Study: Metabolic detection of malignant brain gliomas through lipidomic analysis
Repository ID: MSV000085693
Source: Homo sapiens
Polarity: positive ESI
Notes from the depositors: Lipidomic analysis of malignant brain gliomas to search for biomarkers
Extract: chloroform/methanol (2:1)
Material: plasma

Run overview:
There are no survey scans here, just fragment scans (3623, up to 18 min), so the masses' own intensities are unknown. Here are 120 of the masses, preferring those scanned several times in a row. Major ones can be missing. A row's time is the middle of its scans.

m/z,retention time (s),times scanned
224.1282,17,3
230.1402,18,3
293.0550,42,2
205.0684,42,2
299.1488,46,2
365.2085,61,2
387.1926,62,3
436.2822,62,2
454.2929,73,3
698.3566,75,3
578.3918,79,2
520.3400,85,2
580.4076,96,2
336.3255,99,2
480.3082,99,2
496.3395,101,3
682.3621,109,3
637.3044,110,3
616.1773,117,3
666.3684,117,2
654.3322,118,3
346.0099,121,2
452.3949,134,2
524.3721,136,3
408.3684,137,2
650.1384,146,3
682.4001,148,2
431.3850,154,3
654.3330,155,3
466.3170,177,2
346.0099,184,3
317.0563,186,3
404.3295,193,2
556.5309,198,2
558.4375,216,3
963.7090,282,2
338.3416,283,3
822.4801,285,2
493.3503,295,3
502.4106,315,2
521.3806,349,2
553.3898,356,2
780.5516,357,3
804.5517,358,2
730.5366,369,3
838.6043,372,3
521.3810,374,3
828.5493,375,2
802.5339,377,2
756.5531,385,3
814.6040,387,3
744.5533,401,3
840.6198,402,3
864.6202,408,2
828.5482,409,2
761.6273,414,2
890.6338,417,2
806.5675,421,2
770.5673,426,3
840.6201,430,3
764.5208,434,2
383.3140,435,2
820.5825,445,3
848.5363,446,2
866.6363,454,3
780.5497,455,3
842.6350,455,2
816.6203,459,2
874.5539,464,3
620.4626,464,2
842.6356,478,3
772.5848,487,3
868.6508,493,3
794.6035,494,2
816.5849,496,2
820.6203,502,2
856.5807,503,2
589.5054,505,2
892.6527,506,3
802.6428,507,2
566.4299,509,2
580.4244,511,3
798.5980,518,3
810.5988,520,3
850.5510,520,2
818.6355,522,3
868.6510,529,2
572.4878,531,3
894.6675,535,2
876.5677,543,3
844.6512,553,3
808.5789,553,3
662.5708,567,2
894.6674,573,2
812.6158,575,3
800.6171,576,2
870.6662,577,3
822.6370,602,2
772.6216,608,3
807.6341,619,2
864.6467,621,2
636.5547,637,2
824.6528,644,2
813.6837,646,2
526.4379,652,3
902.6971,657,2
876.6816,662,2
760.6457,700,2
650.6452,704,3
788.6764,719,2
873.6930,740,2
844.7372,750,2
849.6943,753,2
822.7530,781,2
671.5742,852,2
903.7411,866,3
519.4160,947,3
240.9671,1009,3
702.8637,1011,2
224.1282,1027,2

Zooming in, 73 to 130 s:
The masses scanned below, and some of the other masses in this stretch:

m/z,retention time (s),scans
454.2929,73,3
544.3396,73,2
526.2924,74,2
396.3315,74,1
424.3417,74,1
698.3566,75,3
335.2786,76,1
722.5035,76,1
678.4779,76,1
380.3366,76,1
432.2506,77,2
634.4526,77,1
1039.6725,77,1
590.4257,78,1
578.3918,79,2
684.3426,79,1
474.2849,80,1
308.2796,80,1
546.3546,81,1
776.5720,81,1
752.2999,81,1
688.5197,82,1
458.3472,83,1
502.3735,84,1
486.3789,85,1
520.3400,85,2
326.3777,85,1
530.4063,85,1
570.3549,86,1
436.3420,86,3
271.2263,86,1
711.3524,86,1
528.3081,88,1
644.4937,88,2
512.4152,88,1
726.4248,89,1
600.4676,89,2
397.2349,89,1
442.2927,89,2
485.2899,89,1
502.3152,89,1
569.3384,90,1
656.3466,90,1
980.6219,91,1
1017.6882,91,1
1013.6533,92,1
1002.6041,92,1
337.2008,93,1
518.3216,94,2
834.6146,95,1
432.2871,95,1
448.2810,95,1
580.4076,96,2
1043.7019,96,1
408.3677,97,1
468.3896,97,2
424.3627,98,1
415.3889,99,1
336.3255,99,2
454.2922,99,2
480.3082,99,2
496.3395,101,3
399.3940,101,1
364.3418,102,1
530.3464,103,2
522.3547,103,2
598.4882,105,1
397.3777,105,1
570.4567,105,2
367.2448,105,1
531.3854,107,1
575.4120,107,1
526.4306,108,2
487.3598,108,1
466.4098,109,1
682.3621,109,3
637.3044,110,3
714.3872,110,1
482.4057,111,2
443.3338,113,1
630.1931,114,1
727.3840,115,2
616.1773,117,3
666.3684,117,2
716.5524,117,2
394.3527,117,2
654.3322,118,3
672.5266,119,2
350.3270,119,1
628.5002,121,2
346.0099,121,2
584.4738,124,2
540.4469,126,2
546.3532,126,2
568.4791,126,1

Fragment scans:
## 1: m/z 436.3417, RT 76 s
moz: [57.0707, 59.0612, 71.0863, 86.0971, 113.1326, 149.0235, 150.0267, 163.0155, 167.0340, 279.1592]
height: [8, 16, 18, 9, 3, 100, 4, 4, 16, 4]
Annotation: Ion C26H46NO4+, likely [M+NH4]+ of C26H42O4; structure open.
Peak formulas, by exact mass: 57.0707: C4H9+; 71.0863: C5H11+; 149.0235: C8H5O3+; 167.0340: C8H7O4+

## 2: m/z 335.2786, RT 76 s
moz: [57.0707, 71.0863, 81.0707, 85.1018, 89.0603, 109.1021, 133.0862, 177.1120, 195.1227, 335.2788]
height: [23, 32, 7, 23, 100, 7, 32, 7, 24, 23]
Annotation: The ion is C18H39O5+.
Peak formulas, by exact mass: 57.0707: C4H9+; 71.0863: C5H11+; 81.0707: C6H9+; 85.1018: C6H13+; 109.1021: C8H13+; 195.1227: C8H19O5+; 335.2788: C18H39O5+ precursor

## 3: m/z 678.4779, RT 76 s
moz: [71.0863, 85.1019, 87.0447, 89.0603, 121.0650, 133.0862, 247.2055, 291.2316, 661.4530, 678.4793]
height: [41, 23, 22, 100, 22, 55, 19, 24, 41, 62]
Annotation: The ion is C35H68NO11+.
Peak formulas, by exact mass: 71.0863: C5H11+; 85.1019: C6H13+; 87.0447: C4H7O2+; 89.0603: C4H9O2+; 121.0650: C8H9O+; 133.0862: C6H13O3+; 247.2055: C17H27O+; 291.2316: C19H31O2+; 661.4530: C35H65O11+; 678.4793: C35H68NO11+ precursor

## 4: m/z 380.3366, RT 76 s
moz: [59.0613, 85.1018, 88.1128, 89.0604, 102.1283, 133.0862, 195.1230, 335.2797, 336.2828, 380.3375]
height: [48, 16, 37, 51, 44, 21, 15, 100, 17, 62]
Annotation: Best ion formula, uncertain: C20H46NO5+.
Peak formulas, by exact mass: 85.1018: C6H13+; 195.1230: C8H19O5+; 335.2797: C18H39O5+; 380.3375: C20H46NO5+ precursor

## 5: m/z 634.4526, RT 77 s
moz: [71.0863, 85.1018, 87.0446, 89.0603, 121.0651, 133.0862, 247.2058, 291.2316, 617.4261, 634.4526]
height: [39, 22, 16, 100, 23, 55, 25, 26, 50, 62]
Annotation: [M+NH4]+, C33H60O10, CCCCCCCCCc1ccc(OCCOCCOCCOCCOCCOCCOCCOCCOCCO)cc1, Nonoxynol-9 [level 2].
Peak formulas, by exact mass: 71.0863: C5H11+; 85.1018: C6H13+; 87.0446: C4H7O2+; 89.0603: C4H9O2+; 121.0651: C8H9O+; 133.0862: C6H13O3+; 247.2058: C17H27O+; 291.2316: C19H31O2+; 617.4261: C33H61O10+; 634.4526: C33H64NO10+ precursor

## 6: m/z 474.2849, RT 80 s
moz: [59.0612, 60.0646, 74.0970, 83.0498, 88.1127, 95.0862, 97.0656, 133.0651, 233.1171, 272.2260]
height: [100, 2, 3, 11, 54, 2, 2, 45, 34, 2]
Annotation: Low-mass fragments fit 88.1127 C5H14N+, 83.0498 C5H7O+, 59.0612 C2H7N2+. No formula scored well. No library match.

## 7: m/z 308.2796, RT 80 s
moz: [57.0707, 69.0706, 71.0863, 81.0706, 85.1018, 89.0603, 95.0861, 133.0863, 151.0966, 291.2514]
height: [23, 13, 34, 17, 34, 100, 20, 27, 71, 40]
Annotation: Tentatively 2-[2-(2-decoxyethoxy)ethoxy]ethanol, CCCCCCCCCCOCCOCCOCCO or a related isomer (C16H34O4, [M+NH4]+).
Peak formulas, by exact mass: 57.0707: C4H9+; 69.0706: C5H9+; 71.0863: C5H11+; 81.0706: C6H9+; 85.1018: C6H13+; 95.0861: C7H11+; 151.0966: C6H15O4+

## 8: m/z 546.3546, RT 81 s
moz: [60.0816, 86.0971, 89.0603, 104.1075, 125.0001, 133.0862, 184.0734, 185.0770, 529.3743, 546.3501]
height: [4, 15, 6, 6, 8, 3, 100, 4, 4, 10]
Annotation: Fragments are those of a lysophosphatidylcholine. Mass fits LPC 20:3, C28H52NO7P, as [M+H]+.
Peak formulas, by exact mass: 86.0971: C5H12N+; 104.1075: C5H14NO+; 125.0001: C2H6O4P+; 184.0734: C5H15NO4P+

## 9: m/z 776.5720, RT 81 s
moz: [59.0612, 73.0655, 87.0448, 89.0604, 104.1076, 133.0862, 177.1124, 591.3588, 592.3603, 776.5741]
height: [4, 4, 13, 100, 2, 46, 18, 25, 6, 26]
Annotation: Best ion formula, uncertain: C38H82NO14+. Likely class: Organooxygen compounds.
Peak formulas, by exact mass: 87.0448: C4H7O2+; 89.0604: C4H9O2+; 133.0862: C6H13O3+; 177.1124: C8H17O4+; 591.3588: C26H55O14+; 776.5741: C38H82NO14+ precursor
Ranked candidates for C38H78O14 [M+NH4]+: CCCCCCCCCCCCOCCOCCOCCOCCOCCOCCOCCOCCOCCOCCOCCOCCOCCO 0.42; something else 0.58

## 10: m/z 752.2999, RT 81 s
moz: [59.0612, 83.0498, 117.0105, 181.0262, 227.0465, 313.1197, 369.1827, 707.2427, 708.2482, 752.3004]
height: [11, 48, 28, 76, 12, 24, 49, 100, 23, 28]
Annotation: Precursor loses C2H7N to 707.2427. Low-mass fragments fit 83.0498 C5H7O+, 59.0612 C2H7N2+. No formula scored well. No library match.

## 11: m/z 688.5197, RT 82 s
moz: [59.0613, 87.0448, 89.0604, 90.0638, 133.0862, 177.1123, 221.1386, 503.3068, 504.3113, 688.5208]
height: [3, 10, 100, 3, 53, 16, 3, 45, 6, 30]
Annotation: Ion C34H74NO12+, likely [M+NH4]+ of C34H70O12; structure open.
Peak formulas, by exact mass: 87.0448: C4H7O2+; 89.0604: C4H9O2+; 133.0862: C6H13O3+; 177.1123: C8H17O4+; 503.3068: C22H47O12+; 688.5208: C34H74NO12+ precursor
Ranked candidates for C34H70O12 [M+NH4]+: CCCCCCCCCCCCOCCOCCOCCOCCOCCOCCOCCOCCOCCOCCOCCO 0.36; CCCCCCCCCCC(C)OCCOCCOCCOCCOCCOCCOCCOCCOCCOCCOCCO (in silico) 0.04; something else 0.60

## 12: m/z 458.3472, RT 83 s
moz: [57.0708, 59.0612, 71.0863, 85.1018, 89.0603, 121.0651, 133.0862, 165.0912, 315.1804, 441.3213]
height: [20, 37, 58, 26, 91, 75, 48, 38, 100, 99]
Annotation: The ion is C25H48NO6+. Likely class: Benzene and substituted derivatives.
Peak formulas, by exact mass: 57.0708: C4H9+; 71.0863: C5H11+; 85.1018: C6H13+; 121.0651: C8H9O+; 165.0912: C10H13O2+; 315.1804: C16H27O6+; 441.3213: C25H45O6+

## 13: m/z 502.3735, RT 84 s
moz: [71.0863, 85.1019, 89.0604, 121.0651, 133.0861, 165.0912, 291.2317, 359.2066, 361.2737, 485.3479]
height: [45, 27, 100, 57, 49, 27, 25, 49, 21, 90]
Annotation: The ion is C27H52NO7+.
Peak formulas, by exact mass: 71.0863: C5H11+; 85.1019: C6H13+; 121.0651: C8H9O+; 165.0912: C10H13O2+; 359.2066: C18H31O7+; 485.3479: C27H49O7+

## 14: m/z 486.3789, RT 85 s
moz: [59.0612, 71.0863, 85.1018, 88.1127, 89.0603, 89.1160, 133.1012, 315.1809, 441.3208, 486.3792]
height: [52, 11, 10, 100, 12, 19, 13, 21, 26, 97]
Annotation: Best ion formula, uncertain: C27H52NO6+.
Peak formulas, by exact mass: 71.0863: C5H11+; 85.1018: C6H13+; 133.1012: C10H13+; 315.1809: C16H27O6+; 441.3208: C25H45O6+; 486.3792: C27H52NO6+ precursor

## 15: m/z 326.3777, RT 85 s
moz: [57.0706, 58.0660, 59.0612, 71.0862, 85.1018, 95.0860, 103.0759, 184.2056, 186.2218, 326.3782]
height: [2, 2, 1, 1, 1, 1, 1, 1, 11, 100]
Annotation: C22H48N, seen as [M]+. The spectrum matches Didecyl-dimethylammonium, CCCCCCCCCC[N+](C)(C)CCCCCCCCCC (MSI level 2). Chain isomers are possible.
Peak formulas, by exact mass: 57.0706: C4H9+; 58.0660: C3H8N+; 71.0862: C5H11+; 186.2218: C12H28N+; 326.3782: C22H48N+ precursor

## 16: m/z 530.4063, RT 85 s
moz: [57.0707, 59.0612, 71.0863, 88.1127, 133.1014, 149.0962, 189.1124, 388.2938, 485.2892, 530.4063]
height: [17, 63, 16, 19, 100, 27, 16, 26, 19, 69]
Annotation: Ion C29H56NO7+, likely [M+NH4]+ of C29H52O7; structure open. This scan alone may not settle the call.
Peak formulas, by exact mass: 57.0707: C4H9+; 71.0863: C5H11+; 133.1014: C10H13+; 149.0962: C10H13O+; 189.1124: C9H17O4+; 530.4063: C29H56NO7+ precursor

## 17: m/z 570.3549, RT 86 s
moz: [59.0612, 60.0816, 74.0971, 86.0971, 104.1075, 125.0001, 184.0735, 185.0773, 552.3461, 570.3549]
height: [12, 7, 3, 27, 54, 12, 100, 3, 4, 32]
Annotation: [M+H]+ of LPC 22:5, C30H52NO7P (rule-based lipid annotation).
Peak formulas, by exact mass: 60.0816: C3H10N+; 86.0971: C5H12N+; 104.1075: C5H14NO+; 125.0001: C2H6O4P+; 184.0735: C5H15NO4P+; 552.3461: C30H51NO6P+; 570.3549: C30H53NO7P+ precursor

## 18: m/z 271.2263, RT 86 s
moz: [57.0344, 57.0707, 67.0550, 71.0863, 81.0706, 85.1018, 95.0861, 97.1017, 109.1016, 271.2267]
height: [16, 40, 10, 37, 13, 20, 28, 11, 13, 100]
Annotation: The ion is C16H31O3+. Likely class: Glycerolipids. May be an in-source fragment.
Peak formulas, by exact mass: 57.0344: C3H5O+; 57.0707: C4H9+; 67.0550: C5H7+; 71.0863: C5H11+; 81.0706: C6H9+; 85.1018: C6H13+; 95.0861: C7H11+; 97.1017: C7H13+; 109.1016: C8H13+; 271.2267: C16H31O3+ precursor

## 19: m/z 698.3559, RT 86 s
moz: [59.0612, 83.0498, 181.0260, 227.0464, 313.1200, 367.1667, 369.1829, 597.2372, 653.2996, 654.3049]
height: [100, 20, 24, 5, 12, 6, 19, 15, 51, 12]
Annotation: Precursor loses C2H7N to 653.2996. Low-mass fragments fit 83.0498 C5H7O+, 59.0612 C2H7N2+. No formula scored well. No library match.

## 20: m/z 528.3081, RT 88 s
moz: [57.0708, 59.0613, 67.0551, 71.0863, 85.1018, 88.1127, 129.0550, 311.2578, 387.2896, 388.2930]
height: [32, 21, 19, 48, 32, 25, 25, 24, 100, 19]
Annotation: lysophosphatidylethanolamine; LPE 22:5; C27H46NO7P; [M+H]+. The chain is known only by its carbons and double bonds.
Peak formulas, by exact mass: 57.0708: C4H9+; 67.0551: C5H7+; 71.0863: C5H11+; 85.1018: C6H13+; 88.1127: C5H14N+; 129.0550: C6H9O3+; 311.2578: C19H35O3+; 387.2896: C25H39O3+

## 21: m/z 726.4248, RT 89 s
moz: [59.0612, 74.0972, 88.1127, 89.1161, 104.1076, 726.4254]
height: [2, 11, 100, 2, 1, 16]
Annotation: Low-mass fragments fit 88.1127 C5H14N+, 74.0972 C4H12N+. No formula scored well. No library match.

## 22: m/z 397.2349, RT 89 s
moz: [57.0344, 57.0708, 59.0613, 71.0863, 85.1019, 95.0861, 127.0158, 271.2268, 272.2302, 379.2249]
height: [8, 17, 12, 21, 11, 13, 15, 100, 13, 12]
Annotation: Ion C18H38O7P+, likely [M+H]+ of C18H37O7P; structure open.
Peak formulas, by exact mass: 57.0344: C3H5O+; 57.0708: C4H9+; 71.0863: C5H11+; 85.1019: C6H13+; 95.0861: C7H11+; 127.0158: C2H8O4P+; 271.2268: C16H31O3+; 379.2249: C18H36O6P+
Ranked candidates for C18H37O7P [M+H]+: CCCCCCCCCCCCC(=O)OCC(O)COP(=O)(OC)OC (in silico) 0.08; CCCCCCCCCCCCC(=O)OCC(O)COP(=O)(O)OCC (in silico) 0.05; something else 0.87

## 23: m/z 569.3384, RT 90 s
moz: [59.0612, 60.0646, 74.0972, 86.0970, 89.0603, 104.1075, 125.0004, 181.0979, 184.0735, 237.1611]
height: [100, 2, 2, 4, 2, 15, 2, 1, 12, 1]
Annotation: Low-mass fragments fit 104.1075 C5H14NO+, 59.0612 C2H7N2+. No formula scored well. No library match.

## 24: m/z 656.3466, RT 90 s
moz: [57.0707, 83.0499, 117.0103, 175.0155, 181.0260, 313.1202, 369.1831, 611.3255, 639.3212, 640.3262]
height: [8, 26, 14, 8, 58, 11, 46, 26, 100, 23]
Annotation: Precursor loses NH3 to 639.3212, CH3NO to 611.3255. Low-mass fragments fit 83.0499 C5H7O+, 57.0707 C4H9+. No formula scored well. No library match.

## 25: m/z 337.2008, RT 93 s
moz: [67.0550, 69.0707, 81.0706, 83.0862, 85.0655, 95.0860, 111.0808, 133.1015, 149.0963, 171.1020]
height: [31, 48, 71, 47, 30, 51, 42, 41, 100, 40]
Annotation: Ion C19H29O5+, likely [M+H]+ of C19H28O5; structure open.
Peak formulas, by exact mass: 67.0550: C5H7+; 69.0707: C5H9+; 81.0706: C6H9+; 83.0862: C6H11+; 85.0655: C5H9O+; 95.0860: C7H11+; 111.0808: C7H11O+; 133.1015: C10H13+; 149.0963: C10H13O+; 171.1020: C9H15O3+

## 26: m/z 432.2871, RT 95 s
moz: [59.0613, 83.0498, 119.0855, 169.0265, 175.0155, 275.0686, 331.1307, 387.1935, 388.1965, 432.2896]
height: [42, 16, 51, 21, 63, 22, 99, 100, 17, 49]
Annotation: Low-mass fragments fit 119.0855 C9H11+, 83.0498 C5H7O+, 59.0613 C2H7N2+. No formula scored well. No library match.

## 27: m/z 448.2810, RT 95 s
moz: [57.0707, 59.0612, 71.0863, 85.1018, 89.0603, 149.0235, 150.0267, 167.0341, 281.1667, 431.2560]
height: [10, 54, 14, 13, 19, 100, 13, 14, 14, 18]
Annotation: Precursor loses NH3 to 431.2560. Low-mass fragments fit 89.0603 C4H9O2+, 85.1018 C6H13+, 71.0863 C5H11+, 59.0612 C2H7N2+, 57.0707 C4H9+. No formula scored well. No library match.

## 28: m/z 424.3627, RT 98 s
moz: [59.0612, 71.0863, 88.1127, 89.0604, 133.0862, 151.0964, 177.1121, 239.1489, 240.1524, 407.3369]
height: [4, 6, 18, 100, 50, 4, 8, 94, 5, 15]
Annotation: [M+NH4]+ of C22H46O6; probably Laureth-5, CCCCCCCCCCCCOCCOCCOCCOCCOCCO or a near isomer.
Peak formulas, by exact mass: 71.0863: C5H11+; 151.0964: C6H15O4+; 239.1489: C10H23O6+; 407.3369: C22H47O6+
Ranked candidates for C22H46O6 [M+NH4]+: Laureth-5, CCCCCCCCCCCCOCCOCCOCCOCCOCCO 0.48; CCCCCCCCCCC(C)OCCOCCOCCOCCOCCO 0.17; CCCCCCCCCC(CC)OCCOCCOCCOCCOCCO 0.09; CCCCCCCC(CCCC)OCCOCCOCCOCCOCCO 0.04; something else 0.22

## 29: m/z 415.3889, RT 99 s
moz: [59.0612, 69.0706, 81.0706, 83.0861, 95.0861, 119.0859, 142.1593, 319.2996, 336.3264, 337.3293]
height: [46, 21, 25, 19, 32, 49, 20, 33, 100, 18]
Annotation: Formula candidates: C24H51N2O3+, score 0.66. If right, neutral C24H50N2O3, [M+H]+. If C24H51N2O3+: assigned product ions: 336.3264 C22H42NO+, 319.2996 C22H39O+, 142.1593 C9H20N+, 119.0859 C9H11+, 95.0861 C7H11+, 83.0861 C6H11+, 81.0706 C6H9+, 69.0706 C5H9+, 59.0612 C2H7N2+. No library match.

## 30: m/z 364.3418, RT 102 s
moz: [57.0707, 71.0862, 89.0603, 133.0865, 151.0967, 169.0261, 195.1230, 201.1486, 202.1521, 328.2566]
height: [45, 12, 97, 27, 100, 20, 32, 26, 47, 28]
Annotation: Tentatively 2-[2-(2-tetradecoxyethoxy)ethoxy]ethanol, CCCCCCCCCCCCCCOCCOCCOCCO or a related isomer (C20H42O4, [M+NH4]+).
Peak formulas, by exact mass: 57.0707: C4H9+; 71.0862: C5H11+; 151.0967: C6H15O4+

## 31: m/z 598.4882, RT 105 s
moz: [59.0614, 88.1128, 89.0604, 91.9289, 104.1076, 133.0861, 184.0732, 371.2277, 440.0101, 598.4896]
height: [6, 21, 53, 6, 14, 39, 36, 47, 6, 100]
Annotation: Low-mass fragments fit 104.1076 C5H14NO+, 89.0604 C4H9O2+, 88.1128 C5H14N+, 59.0614 C2H7N2+. No formula scored well. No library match.

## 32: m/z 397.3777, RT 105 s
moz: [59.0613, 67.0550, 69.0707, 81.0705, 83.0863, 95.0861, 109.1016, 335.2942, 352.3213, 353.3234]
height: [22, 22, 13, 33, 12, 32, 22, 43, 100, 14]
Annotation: Precursor loses C2H7N to 352.3213. Low-mass fragments fit 109.1016 C8H13+, 95.0861 C7H11+, 83.0863 C6H11+, 81.0705 C6H9+, 69.0707 C5H9+, 67.0550 C5H7+, 59.0613 C2H7N2+. Formula candidates: C24H49N2O2+, score 0.25. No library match.

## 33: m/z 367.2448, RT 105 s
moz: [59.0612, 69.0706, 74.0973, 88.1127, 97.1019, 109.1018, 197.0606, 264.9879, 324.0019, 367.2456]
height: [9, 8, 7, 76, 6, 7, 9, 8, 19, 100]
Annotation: Best ion formula, uncertain: C19H36NaO5+. This ion alone may not settle the call.

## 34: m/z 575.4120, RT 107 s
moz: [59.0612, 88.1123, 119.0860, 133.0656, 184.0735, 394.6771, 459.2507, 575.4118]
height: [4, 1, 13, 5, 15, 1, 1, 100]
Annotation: Low-mass fragments fit 119.0860 C9H11+, 88.1123 C5H14N+, 59.0612 C2H7N2+. No formula scored well. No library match.

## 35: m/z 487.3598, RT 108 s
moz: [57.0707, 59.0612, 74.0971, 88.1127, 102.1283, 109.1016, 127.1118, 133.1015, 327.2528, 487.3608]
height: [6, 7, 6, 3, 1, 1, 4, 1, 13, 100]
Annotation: Ion C25H52NaO7+, likely [M+Na]+ of C25H52O7; structure open. This ion alone may not settle the call.
Peak formulas, by exact mass: 57.0707: C4H9+; 109.1016: C8H13+; 127.1118: C8H15O+; 133.1015: C10H13+; 327.2528: C17H36NaO4+; 487.3608: C25H52NaO7+ precursor

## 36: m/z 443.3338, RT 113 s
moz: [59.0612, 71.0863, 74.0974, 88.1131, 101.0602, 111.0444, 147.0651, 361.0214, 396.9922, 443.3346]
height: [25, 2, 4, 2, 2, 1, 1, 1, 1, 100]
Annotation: The ion is C23H48NaO6+. This ion alone may not settle the call.

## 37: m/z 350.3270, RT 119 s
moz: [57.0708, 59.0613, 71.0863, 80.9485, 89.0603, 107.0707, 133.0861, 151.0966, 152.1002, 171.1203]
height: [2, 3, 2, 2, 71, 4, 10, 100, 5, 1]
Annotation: Tentatively 2-[2-(2-tridecoxyethoxy)ethoxy]ethanol, CCCCCCCCCCCCCOCCOCCOCCO or a related isomer (C19H40O4, [M+NH4]+).
Peak formulas, by exact mass: 107.0707: C4H11O3+; 151.0966: C6H15O4+

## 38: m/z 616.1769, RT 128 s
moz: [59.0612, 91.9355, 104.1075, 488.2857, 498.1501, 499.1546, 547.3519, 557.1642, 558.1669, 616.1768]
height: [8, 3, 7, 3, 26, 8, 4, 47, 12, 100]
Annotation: Low-mass fragments fit 104.1075 C5H14NO+, 59.0612 C2H7N2+. No formula scored well. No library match.

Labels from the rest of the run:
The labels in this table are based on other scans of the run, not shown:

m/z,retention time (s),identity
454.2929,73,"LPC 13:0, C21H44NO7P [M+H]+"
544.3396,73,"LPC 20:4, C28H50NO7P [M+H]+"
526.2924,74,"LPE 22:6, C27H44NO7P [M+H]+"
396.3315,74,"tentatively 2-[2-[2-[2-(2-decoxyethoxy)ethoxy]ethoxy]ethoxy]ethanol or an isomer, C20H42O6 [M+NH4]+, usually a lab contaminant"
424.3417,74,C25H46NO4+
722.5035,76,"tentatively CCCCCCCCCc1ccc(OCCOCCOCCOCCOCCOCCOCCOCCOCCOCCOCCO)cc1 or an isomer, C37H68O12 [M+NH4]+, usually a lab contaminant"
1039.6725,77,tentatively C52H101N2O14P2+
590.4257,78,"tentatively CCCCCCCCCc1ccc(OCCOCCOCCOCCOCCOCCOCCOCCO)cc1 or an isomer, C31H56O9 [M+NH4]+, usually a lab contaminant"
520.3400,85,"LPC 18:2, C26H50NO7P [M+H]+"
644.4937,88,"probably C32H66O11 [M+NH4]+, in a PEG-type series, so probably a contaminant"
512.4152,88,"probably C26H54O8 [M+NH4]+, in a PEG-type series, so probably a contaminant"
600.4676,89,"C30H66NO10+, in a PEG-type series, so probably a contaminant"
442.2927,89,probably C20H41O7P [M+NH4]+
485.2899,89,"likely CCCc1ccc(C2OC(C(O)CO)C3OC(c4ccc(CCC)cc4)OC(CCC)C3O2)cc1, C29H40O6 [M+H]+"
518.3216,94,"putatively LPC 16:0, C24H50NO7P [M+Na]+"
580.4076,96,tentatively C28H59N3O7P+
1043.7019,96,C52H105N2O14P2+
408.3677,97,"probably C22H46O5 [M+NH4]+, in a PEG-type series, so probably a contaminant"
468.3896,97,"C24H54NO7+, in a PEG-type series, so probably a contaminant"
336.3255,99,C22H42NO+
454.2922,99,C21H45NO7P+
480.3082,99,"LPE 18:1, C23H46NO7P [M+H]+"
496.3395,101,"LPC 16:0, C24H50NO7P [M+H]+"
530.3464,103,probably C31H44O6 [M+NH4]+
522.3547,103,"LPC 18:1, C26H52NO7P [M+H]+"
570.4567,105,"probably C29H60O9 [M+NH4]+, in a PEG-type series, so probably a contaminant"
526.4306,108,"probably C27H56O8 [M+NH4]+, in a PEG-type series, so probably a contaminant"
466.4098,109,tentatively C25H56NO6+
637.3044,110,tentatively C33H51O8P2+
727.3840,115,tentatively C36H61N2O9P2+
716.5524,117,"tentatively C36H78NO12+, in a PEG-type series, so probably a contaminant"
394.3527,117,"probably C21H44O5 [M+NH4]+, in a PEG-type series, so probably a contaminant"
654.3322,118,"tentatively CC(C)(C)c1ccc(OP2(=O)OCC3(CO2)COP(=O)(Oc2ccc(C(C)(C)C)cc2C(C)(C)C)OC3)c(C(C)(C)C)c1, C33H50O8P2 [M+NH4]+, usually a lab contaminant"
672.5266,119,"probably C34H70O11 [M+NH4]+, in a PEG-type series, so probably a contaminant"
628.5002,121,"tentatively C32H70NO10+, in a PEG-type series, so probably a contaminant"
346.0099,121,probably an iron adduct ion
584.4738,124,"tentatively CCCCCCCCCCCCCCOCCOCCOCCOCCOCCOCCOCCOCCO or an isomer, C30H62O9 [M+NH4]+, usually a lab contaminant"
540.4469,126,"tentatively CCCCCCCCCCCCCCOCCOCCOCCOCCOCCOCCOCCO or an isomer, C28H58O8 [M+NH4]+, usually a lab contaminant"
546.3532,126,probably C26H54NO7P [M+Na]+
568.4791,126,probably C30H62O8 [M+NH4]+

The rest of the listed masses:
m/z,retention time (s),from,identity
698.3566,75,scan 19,unknown
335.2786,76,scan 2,C18H39O5+
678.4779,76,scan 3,C35H68NO11+
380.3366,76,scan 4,"tentatively C20H46NO5+, in a PEG-type series, so probably a contaminant"
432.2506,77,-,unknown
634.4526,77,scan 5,"putatively Nonoxynol-9, C33H60O10 [M+NH4]+, usually a lab contaminant"
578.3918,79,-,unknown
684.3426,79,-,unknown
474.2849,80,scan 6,unknown
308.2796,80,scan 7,"tentatively 2-[2-(2-decoxyethoxy)ethoxy]ethanol or an isomer, C16H34O4 [M+NH4]+, usually a lab contaminant"
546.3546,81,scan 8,"LPC 20:3, C28H52NO7P [M+H]+"
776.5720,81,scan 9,"tentatively C38H82NO14+, in a PEG-type series, so probably a contaminant"
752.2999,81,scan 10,unknown
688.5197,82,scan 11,"probably C34H70O12 [M+NH4]+, in a PEG-type series, so probably a contaminant"
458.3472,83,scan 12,C25H48NO6+
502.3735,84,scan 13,C27H52NO7+
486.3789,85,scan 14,tentatively C27H52NO6+
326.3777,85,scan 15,"putatively Didecyl-dimethylammonium or an isomer, C22H48N [M]+, usually a lab contaminant"
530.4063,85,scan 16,probably C29H52O7 [M+NH4]+
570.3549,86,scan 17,"LPC 22:5, C30H52NO7P [M+H]+"
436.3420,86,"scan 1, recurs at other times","probably C26H42O4 [M+NH4]+ (perhaps background, or a peak's tail)"
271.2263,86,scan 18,C16H31O3+
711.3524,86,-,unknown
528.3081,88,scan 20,"LPE 22:5, C27H46NO7P [M+H]+"
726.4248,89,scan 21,unknown
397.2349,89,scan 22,probably C18H37O7P [M+H]+
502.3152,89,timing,probably [M+NH4]+ of the molecule that gives 485.2899 (C29H40O6)
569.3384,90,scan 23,unknown
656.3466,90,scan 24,unknown
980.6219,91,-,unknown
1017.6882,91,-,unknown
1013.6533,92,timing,probably [2M+Na]+ of the molecule that gives 518.3216 (putatively LPC 16:0)
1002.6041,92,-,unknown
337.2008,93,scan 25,probably C19H28O5 [M+H]+
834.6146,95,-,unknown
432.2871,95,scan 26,unknown
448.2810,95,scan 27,unknown
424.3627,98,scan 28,"likely Laureth-5 or an isomer, C22H46O6 [M+NH4]+, usually a lab contaminant"
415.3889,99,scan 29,unknown
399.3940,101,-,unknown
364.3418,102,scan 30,"tentatively 2-[2-(2-tetradecoxyethoxy)ethoxy]ethanol or an isomer, C20H42O4 [M+NH4]+, usually a lab contaminant"
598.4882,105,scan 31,unknown
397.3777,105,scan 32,unknown
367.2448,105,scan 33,tentatively C19H36NaO5+
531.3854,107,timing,"probably [M+Na]+ of the molecule that gives 526.4306 (C27H56O8), in a PEG-type series, so probably a contaminant"
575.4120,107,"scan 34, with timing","probably [M+Na]+ of the molecule that gives 570.4567 (C29H60O9), in a PEG-type series, so probably a contaminant"
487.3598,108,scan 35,probably C25H52O7 [M+Na]+
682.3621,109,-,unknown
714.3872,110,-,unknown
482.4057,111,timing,probably [M+NH4]+ of the molecule that gives 487.3598 (C25H52O7)
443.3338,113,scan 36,probably C23H48NaO6+
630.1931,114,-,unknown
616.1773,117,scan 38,unknown
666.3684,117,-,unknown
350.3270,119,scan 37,"tentatively 2-[2-(2-tridecoxyethoxy)ethoxy]ethanol or an isomer, C19H40O4 [M+NH4]+, usually a lab contaminant"

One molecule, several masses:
- At 89 s, 2 masses probably come from one molecule, likely CCCc1ccc(C2OC(C(O)CO)C3OC(c4ccc(CCC)cc4)OC(CCC)C3O2)cc1 (C29H40O6): 485.2899 [M+H]+ and 502.3152 [M+NH4]+.
- At 94 s, 2 masses probably come from one molecule, putatively LPC 16:0 (C24H50NO7P): 518.3216 [M+Na]+ and 1013.6533 [2M+Na]+.
- At 105 s, 2 masses probably come from one molecule, C29H60O9, in a PEG-type series, so probably a contaminant: 570.4567 [M+NH4]+ and 575.4120 [M+Na]+.
- At 108 s, 2 masses probably come from one molecule, C27H56O8, in a PEG-type series, so probably a contaminant: 526.4306 [M+NH4]+ and 531.3854 [M+Na]+.
- At 108 s, 2 masses probably come from one molecule, C25H52O7: 487.3598 [M+Na]+ and 482.4057 [M+NH4]+.